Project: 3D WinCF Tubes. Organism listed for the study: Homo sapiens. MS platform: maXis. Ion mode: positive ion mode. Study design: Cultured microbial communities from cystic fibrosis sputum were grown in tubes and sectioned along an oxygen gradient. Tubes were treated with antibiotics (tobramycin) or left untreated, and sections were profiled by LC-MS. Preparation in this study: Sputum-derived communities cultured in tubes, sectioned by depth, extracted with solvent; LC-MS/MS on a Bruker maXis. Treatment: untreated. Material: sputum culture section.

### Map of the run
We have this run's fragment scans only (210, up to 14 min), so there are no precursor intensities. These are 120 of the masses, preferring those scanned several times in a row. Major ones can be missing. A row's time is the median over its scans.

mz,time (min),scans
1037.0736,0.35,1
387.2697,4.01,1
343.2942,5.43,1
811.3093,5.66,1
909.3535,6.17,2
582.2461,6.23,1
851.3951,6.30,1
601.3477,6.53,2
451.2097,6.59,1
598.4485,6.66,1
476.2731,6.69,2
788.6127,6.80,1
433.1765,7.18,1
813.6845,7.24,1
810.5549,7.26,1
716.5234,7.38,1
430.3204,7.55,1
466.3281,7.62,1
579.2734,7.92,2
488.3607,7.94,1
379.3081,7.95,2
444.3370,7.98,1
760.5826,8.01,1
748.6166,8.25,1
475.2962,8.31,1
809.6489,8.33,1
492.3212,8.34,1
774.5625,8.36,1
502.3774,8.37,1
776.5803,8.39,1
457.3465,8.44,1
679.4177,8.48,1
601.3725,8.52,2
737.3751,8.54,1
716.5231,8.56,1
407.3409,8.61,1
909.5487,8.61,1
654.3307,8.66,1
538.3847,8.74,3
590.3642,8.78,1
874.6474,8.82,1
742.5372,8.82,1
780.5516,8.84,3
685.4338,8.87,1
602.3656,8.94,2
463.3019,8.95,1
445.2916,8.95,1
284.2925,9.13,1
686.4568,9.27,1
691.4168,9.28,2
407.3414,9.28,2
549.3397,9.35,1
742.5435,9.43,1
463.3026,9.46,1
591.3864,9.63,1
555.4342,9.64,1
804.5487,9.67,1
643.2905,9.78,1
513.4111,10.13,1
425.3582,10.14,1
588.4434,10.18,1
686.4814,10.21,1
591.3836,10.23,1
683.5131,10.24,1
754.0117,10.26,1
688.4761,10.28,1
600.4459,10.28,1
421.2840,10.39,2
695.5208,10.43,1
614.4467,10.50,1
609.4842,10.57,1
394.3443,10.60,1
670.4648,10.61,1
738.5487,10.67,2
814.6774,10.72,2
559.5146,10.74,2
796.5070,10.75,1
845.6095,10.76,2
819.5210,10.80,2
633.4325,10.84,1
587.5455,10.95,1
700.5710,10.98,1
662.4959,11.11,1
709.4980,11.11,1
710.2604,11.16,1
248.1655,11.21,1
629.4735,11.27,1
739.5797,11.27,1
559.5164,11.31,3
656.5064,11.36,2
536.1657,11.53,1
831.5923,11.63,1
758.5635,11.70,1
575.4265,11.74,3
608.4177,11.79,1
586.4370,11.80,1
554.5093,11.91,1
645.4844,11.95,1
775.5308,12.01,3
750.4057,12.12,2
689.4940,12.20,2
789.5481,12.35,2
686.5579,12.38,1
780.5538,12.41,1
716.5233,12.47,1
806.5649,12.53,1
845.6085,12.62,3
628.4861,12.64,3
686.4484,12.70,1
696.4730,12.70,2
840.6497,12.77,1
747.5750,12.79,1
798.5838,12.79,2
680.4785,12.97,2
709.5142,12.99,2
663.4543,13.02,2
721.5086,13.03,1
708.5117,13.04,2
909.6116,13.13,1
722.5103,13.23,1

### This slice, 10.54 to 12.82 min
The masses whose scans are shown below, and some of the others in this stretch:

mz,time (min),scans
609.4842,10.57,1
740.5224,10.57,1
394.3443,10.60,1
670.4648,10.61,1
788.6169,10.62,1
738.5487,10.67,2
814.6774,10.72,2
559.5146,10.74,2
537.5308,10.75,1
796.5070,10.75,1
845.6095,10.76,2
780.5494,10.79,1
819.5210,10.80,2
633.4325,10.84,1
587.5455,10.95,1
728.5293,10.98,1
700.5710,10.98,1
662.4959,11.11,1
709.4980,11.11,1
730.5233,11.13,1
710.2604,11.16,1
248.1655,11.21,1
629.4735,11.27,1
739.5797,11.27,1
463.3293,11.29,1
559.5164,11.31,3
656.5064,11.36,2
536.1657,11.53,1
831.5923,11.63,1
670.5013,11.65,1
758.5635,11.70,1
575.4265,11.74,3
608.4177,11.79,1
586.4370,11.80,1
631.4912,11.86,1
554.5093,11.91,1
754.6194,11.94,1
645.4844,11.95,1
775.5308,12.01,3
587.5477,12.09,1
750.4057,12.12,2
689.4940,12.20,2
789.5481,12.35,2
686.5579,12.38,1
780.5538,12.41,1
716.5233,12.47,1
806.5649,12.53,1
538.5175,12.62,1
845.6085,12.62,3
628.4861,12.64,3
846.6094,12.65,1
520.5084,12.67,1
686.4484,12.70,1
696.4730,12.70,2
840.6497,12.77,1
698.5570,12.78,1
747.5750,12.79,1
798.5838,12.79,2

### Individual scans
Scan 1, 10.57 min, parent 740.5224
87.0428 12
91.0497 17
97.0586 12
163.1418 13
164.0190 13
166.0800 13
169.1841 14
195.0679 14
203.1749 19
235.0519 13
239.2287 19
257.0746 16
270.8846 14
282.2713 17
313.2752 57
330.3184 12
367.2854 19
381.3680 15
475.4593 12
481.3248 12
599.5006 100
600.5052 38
phosphatidylethanolamine; PE 36:4; C41H74NO8P; [M+H]+.
Annotated peaks:
- 599.5006 C39H67O4+
- 481.3248 C24H50O7P+
- 381.3680 C25H49O2+
- 87.0428 C4H7O2+

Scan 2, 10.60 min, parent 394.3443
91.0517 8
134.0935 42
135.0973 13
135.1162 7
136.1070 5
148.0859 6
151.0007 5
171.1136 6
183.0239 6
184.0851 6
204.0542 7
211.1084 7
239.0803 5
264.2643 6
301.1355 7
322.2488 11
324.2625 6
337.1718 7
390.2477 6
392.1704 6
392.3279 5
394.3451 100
The ion is C28H44N+. A better scan would help confirm this.

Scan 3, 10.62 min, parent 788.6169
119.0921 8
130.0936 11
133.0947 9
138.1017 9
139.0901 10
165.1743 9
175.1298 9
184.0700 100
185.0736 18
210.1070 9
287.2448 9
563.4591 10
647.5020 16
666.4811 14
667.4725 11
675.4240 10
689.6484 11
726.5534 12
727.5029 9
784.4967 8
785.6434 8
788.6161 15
Tentative composition C44H87NO8P+.

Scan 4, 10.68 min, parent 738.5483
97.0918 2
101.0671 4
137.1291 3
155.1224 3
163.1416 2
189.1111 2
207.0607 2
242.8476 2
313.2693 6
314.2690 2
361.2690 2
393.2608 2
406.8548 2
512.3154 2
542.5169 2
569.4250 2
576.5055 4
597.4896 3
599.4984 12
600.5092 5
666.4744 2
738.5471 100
Likely the lipid HexCer 34:1;O3 (C40H77NO9, [M+Na]+). Another ion of the same compound would help confirm this.
Annotated peaks:
- 738.5471 C40H77NNaO9+ (precursor)
- 597.4896 C39H65O4+
- 542.5169 C33H68NO4+
- 512.3154 C25H47NNaO8+
- 361.2690 C21H38NaO3+
- 314.2690 C18H36NO3+
- 207.0607 C9H12NaO4+
- 189.1111 C9H17O4+

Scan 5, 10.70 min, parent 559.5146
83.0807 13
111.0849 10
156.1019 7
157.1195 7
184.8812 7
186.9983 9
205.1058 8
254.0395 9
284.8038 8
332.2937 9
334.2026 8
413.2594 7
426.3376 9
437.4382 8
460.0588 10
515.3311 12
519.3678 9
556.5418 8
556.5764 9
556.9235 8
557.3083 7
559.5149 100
The ion is C34H68N2NaO2+. Another ion of the same compound would help confirm this.

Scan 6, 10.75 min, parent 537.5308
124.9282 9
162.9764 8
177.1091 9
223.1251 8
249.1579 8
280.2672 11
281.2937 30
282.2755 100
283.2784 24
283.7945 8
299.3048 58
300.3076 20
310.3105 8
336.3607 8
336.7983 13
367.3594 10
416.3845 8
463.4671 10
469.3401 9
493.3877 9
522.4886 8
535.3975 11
Tentative composition C34H69N2O2+. A better scan would help confirm this. Some main peaks are unassigned, so the spectrum may be mixed.

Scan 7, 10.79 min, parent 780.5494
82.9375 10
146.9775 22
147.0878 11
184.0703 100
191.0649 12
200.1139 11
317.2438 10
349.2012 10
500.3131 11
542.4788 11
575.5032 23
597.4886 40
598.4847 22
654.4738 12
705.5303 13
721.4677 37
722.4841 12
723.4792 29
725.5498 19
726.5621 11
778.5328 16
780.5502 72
Tentative composition C42H80NNaO8P+. Likely class: Glycerophospholipids.
Annotated peaks:
- 780.5502 C42H80NNaO8P+ (precursor)
- 725.5498 C42H78O7P+ (loss of H2NNaO)
- 349.2012 C20H29O5+

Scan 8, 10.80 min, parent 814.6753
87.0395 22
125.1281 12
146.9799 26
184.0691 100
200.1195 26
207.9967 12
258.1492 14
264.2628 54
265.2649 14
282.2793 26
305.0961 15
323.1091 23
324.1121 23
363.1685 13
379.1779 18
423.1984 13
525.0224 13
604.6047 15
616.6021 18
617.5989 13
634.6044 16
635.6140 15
Tentative composition C47H92NO9+.

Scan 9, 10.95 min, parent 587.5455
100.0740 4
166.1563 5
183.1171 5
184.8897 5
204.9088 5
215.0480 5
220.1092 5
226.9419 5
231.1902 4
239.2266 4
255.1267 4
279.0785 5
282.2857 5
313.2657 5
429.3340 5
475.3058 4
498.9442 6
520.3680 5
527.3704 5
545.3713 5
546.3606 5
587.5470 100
Tentative composition C36H72N2NaO2+. Another ion of the same compound would help confirm this.

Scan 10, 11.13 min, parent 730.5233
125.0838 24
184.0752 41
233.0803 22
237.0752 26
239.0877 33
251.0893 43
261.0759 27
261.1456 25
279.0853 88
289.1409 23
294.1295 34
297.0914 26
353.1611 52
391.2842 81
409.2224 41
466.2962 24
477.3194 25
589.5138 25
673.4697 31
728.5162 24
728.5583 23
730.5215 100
Ranked ion formulas (unconfirmed): C40H76NO8S+, score 0.08.

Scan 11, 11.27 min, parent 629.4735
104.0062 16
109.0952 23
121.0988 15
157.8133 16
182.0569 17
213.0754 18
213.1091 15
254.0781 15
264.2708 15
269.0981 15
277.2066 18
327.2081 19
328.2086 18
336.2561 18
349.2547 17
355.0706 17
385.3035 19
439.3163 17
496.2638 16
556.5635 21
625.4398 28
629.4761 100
Tentative composition C37H66NaO6+. Another ion of the same compound would help confirm this. Some main peaks are unassigned, so the spectrum may be mixed.

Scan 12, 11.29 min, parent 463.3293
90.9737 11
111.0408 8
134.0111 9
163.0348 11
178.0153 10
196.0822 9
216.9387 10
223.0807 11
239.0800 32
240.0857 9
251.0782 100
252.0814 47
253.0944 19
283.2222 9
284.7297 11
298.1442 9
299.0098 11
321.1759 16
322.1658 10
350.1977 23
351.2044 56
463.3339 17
Tentative composition C30H43N2O2+.

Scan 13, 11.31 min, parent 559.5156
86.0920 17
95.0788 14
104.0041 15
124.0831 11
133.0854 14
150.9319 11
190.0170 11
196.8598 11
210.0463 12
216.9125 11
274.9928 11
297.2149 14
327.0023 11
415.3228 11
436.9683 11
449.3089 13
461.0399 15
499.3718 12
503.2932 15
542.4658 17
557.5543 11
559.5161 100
Tentative composition C34H68N2NaO2+. Another ion of the same compound would help confirm this. Some main peaks are unassigned, so the spectrum may be mixed.

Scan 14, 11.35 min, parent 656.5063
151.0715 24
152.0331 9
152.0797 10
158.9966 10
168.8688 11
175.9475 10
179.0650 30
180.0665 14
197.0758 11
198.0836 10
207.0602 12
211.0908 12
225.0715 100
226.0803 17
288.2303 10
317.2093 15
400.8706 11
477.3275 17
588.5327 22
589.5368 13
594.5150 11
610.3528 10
Tentative composition C37H70NO8+. A better scan would help confirm this.

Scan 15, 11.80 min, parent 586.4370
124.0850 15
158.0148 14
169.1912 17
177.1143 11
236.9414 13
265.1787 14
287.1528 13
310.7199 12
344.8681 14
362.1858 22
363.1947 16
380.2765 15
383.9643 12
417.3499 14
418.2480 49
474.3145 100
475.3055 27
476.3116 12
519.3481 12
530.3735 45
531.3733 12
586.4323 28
Tentative composition C38H56N3O2+. A better scan would help confirm this.

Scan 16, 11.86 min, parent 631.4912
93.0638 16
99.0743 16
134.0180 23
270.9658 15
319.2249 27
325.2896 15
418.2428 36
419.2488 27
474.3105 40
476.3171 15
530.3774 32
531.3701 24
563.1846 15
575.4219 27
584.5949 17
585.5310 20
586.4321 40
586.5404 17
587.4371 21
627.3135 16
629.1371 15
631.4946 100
Tentative composition C37H68NaO6+. Another ion of the same compound would help confirm this. Some main peaks are unassigned, so the spectrum may be mixed.

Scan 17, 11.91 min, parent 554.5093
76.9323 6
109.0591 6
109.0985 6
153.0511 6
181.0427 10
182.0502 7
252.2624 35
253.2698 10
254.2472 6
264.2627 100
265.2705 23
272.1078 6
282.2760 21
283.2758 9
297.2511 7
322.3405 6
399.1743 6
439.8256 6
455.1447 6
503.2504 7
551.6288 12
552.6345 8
Tentative composition C34H68NO4+. Some main peaks are unassigned, so the spectrum may be mixed.

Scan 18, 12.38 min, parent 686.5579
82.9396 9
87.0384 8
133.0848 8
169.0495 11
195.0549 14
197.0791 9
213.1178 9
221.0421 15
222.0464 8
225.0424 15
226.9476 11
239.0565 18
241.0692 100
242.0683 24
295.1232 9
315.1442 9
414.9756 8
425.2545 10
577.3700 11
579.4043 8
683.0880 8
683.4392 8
Tentative composition C39H76NO8+.
Annotated peaks:
- 315.1442 C15H23O7+
- 241.0692 C11H13O6+
- 221.0421 C11H9O5+
- 197.0791 C10H13O4+
- 169.0495 C8H9O4+

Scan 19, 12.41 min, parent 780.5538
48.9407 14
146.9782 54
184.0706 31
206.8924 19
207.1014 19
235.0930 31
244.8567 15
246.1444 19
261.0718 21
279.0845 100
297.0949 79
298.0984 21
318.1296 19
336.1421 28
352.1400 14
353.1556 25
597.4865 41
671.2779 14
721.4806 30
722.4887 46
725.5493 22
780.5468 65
Tentative composition C44H79NO8P+.

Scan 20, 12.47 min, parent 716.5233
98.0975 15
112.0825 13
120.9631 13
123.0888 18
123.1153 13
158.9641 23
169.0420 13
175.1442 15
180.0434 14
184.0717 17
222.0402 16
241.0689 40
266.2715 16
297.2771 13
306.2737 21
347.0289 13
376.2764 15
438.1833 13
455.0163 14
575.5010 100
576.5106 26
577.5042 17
Tentative composition C39H75NO8P+.

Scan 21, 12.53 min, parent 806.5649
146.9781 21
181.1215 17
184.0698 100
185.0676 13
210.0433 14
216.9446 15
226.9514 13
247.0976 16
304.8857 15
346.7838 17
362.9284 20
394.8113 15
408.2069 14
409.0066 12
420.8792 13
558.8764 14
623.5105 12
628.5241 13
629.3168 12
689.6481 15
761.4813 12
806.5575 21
Tentative composition C46H81NO8P+.

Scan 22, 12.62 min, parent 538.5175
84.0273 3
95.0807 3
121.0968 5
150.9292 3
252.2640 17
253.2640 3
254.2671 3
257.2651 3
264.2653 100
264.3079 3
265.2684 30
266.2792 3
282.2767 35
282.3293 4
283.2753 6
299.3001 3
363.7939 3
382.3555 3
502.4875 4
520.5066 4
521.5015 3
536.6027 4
Lipid: Cer 18:1;O2/16:0 (C34H67NO3, [M+H]+).
Annotated peaks:
- 520.5066 C34H66NO2+ (loss of H2O)
- 282.2767 C18H36NO+

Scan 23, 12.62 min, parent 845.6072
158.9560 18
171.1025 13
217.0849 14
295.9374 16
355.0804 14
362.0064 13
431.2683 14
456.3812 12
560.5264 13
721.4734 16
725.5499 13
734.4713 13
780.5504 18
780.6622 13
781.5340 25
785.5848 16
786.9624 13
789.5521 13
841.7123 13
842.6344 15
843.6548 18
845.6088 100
Tentative composition C48H86NaO10+. Another ion of the same compound would help confirm this. Some main peaks are unassigned, so the spectrum may be mixed.

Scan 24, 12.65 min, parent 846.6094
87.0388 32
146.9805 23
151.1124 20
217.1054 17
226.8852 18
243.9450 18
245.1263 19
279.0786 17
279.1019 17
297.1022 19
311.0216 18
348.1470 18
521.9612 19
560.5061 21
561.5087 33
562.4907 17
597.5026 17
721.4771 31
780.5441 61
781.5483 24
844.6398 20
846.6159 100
By mass alone: 151.1124 C10H15O+.

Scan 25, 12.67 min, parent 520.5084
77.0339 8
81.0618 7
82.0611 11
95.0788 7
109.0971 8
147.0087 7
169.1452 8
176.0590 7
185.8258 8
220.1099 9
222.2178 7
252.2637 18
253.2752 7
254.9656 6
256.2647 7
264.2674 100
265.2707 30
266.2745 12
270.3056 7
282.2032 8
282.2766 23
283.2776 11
Appears at about the same time as scan 22, and together they fit one molecule, C34H67NO3, as [M+H]+ there and [M+H-H2O]+ here. The fragments point to ceramide: Cer 18:1;O2/16:0, C34H67NO3, [M+H-H2O]+.
Annotated peaks:
- 282.2766 C18H36NO+
- 264.2674 C18H34N+
- 256.2647 C16H34NO+

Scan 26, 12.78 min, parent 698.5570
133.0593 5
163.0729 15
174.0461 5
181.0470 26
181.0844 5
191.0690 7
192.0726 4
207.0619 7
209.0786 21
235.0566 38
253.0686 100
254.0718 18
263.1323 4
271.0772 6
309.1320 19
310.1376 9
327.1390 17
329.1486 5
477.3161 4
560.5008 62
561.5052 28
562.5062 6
Tentative composition C40H76NO8+.
Annotated peaks:
- 560.5008 C36H66NO3+
- 309.1320 C16H21O6+
- 253.0686 C12H13O6+
- 209.0786 C11H13O4+
- 191.0690 C11H11O3+
- 181.0844 C10H13O3+

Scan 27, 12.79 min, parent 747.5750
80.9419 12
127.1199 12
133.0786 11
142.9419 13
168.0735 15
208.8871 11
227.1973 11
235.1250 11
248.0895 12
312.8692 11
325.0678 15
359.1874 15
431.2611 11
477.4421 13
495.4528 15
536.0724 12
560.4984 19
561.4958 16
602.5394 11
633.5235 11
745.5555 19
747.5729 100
Tentative composition C43H80NaO8+. Another ion of the same compound would help confirm this.

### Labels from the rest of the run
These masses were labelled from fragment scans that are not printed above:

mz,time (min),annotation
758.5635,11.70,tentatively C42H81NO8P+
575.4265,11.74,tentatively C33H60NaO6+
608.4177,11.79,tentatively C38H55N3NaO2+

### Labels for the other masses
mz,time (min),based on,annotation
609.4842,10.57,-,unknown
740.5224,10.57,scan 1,"PE 36:4, C41H74NO8P [M+H]+"
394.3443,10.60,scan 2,probably C28H44N+
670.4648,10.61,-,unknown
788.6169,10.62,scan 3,tentatively C44H87NO8P+
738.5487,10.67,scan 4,"likely HexCer 34:1;O3, C40H77NO9 [M+Na]+"
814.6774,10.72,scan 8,tentatively C47H92NO9+
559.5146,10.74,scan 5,probably C34H68N2NaO2+
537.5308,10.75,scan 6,tentatively C34H69N2O2+ (the spectrum may be mixed)
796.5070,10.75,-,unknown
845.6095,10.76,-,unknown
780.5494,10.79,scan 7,tentatively C42H80NNaO8P+
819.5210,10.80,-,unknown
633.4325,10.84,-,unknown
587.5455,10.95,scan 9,tentatively C36H72N2NaO2+
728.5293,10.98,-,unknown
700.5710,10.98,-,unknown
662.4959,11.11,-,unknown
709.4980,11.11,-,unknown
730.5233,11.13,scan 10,unknown
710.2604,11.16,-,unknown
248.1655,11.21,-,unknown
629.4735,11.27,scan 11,tentatively C37H66NaO6+ (the spectrum may be mixed)
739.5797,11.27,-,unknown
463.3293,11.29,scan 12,tentatively C30H43N2O2+
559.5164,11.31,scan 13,tentatively C34H68N2NaO2+ (the spectrum may be mixed)
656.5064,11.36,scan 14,tentatively C37H70NO8+
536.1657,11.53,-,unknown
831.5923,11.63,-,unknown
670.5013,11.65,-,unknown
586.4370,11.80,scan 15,tentatively C38H56N3O2+
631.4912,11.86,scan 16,tentatively C37H68NaO6+ (the spectrum may be mixed)
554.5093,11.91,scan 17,tentatively C34H68NO4+ (the spectrum may be mixed)
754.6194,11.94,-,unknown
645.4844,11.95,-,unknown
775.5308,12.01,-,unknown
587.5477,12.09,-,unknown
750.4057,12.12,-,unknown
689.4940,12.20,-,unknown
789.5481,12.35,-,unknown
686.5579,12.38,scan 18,tentatively C39H76NO8+
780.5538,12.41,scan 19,tentatively C44H79NO8P+
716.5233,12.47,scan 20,tentatively C39H75NO8P+
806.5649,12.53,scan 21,tentatively C46H81NO8P+
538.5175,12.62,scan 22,"Cer 18:1;O2/16:0, C34H67NO3 [M+H]+"
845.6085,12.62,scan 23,tentatively C48H86NaO10+ (the spectrum may be mixed)
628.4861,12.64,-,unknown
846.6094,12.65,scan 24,unknown
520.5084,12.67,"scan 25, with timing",probably [M+H-H2O]+ of the molecule that gives 538.5175 (Cer 18:1;O2/16:0)
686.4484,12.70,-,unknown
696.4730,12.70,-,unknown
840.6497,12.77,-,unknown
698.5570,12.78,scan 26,tentatively C40H76NO8+
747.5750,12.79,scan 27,tentatively C43H80NaO8+
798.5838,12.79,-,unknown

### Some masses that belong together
- At 12.62 min, 2 masses probably come from one molecule, Cer 18:1;O2/16:0 (C34H67NO3): 538.5175 [M+H]+ and 520.5084 [M+H-H2O]+.